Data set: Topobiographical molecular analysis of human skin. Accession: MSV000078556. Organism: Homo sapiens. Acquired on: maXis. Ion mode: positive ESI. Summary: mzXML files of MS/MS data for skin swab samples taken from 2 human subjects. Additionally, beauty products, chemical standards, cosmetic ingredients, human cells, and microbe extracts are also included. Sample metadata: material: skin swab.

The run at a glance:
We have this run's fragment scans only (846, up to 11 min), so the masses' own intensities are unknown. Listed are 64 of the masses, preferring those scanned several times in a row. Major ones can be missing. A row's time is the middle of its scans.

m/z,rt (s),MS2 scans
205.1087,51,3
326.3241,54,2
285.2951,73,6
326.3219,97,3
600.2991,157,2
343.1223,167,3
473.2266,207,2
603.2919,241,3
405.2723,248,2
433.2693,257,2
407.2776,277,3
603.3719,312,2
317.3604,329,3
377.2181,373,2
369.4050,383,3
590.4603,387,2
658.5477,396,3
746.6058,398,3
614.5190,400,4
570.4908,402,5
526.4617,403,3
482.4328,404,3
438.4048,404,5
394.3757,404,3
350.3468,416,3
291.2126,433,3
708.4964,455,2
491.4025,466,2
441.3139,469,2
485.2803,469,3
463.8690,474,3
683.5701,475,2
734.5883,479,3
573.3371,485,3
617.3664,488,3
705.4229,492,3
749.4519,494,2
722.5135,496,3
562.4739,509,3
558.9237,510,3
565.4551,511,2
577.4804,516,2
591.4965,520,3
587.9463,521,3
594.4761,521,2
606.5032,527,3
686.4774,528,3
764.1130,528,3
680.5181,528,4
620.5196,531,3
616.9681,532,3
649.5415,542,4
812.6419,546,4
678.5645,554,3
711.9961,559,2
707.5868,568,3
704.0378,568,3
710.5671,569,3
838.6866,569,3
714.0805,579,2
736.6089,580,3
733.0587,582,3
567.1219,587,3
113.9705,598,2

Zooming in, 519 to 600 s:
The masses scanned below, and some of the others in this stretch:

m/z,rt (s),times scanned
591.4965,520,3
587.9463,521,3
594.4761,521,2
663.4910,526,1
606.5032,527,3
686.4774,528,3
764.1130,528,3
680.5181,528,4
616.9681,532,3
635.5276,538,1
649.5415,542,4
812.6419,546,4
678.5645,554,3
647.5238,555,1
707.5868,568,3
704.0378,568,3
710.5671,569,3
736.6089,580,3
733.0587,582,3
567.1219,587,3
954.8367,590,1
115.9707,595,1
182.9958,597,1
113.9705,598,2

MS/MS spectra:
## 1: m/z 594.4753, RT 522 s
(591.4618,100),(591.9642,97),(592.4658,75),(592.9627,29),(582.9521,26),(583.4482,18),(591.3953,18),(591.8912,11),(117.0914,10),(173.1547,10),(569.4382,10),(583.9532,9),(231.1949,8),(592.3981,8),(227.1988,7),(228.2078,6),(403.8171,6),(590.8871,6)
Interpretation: Ion formula probably C35H64NO6+. This scan alone may not settle the call. Much of the strong signal is not assigned to this ion.

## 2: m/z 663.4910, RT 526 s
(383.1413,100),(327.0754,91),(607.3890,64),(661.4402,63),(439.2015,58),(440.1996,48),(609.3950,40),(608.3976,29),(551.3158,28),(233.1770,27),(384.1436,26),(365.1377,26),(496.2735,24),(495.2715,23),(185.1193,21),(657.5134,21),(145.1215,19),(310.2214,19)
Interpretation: Ion formula probably C36H68N2NaO7+. This spectrum alone may not be enough to confirm it.

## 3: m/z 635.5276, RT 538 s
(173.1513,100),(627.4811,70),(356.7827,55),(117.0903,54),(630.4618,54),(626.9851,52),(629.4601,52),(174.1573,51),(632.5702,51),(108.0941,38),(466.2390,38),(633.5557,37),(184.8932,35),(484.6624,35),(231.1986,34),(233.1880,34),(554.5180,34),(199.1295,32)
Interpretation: Ion formula probably C39H71O6+. This scan alone may not settle the call.

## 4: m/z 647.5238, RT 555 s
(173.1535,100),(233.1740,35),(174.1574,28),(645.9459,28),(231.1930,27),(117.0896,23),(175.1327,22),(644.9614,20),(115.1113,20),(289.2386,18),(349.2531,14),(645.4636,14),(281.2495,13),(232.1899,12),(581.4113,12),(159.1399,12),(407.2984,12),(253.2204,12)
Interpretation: Ion formula probably C35H71N2O8+. This ion alone may not settle the call.
Peak formulas, by exact mass:
115.1113 C7H15O+
117.0896 C6H13O2+
173.1535 C10H21O2+
175.1327 C9H19O3+
231.1930 C13H27O3+
232.1899 C12H26NO3+
233.1740 C12H25O4+
407.2984 C21H43O7+

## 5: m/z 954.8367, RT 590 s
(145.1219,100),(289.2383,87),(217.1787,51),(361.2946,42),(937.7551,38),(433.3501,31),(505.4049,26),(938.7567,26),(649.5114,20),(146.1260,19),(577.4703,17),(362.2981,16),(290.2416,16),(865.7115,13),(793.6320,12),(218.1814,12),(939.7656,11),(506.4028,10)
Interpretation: Ion formula probably C61H110NO6+. The selected precursor is its M+2 isotope peak.

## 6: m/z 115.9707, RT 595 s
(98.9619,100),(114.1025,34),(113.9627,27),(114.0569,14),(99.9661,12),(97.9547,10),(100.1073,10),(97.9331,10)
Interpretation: Likely inorganic or metal-containing ion.

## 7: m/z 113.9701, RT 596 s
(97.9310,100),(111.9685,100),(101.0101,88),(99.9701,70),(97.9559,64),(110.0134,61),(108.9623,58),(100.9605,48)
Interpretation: Likely inorganic or metal-containing ion.

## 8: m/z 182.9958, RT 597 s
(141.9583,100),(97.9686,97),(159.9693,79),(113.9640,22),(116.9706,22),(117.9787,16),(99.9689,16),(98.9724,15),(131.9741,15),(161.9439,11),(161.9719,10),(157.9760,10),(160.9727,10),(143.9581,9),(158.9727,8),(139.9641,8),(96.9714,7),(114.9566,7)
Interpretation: Likely inorganic or metal-containing ion.

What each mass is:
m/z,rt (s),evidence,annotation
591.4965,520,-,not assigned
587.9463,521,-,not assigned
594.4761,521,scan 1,tentatively C35H64NO6+ (the spectrum may be mixed)
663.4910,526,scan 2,tentatively C36H68N2NaO7+
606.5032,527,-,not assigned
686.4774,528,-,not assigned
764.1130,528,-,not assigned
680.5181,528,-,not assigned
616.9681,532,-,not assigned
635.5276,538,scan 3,tentatively C39H71O6+
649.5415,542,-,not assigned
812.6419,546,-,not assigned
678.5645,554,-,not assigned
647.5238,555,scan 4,tentatively C35H71N2O8+
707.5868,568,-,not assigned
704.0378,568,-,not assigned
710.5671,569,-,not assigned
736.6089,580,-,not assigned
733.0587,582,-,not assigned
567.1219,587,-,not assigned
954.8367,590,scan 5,perhaps an isotope peak of C61H110NO6+
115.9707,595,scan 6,probably an inorganic or metal-containing ion
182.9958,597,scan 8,probably an inorganic or metal-containing ion
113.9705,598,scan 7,probably an inorganic or metal-containing ion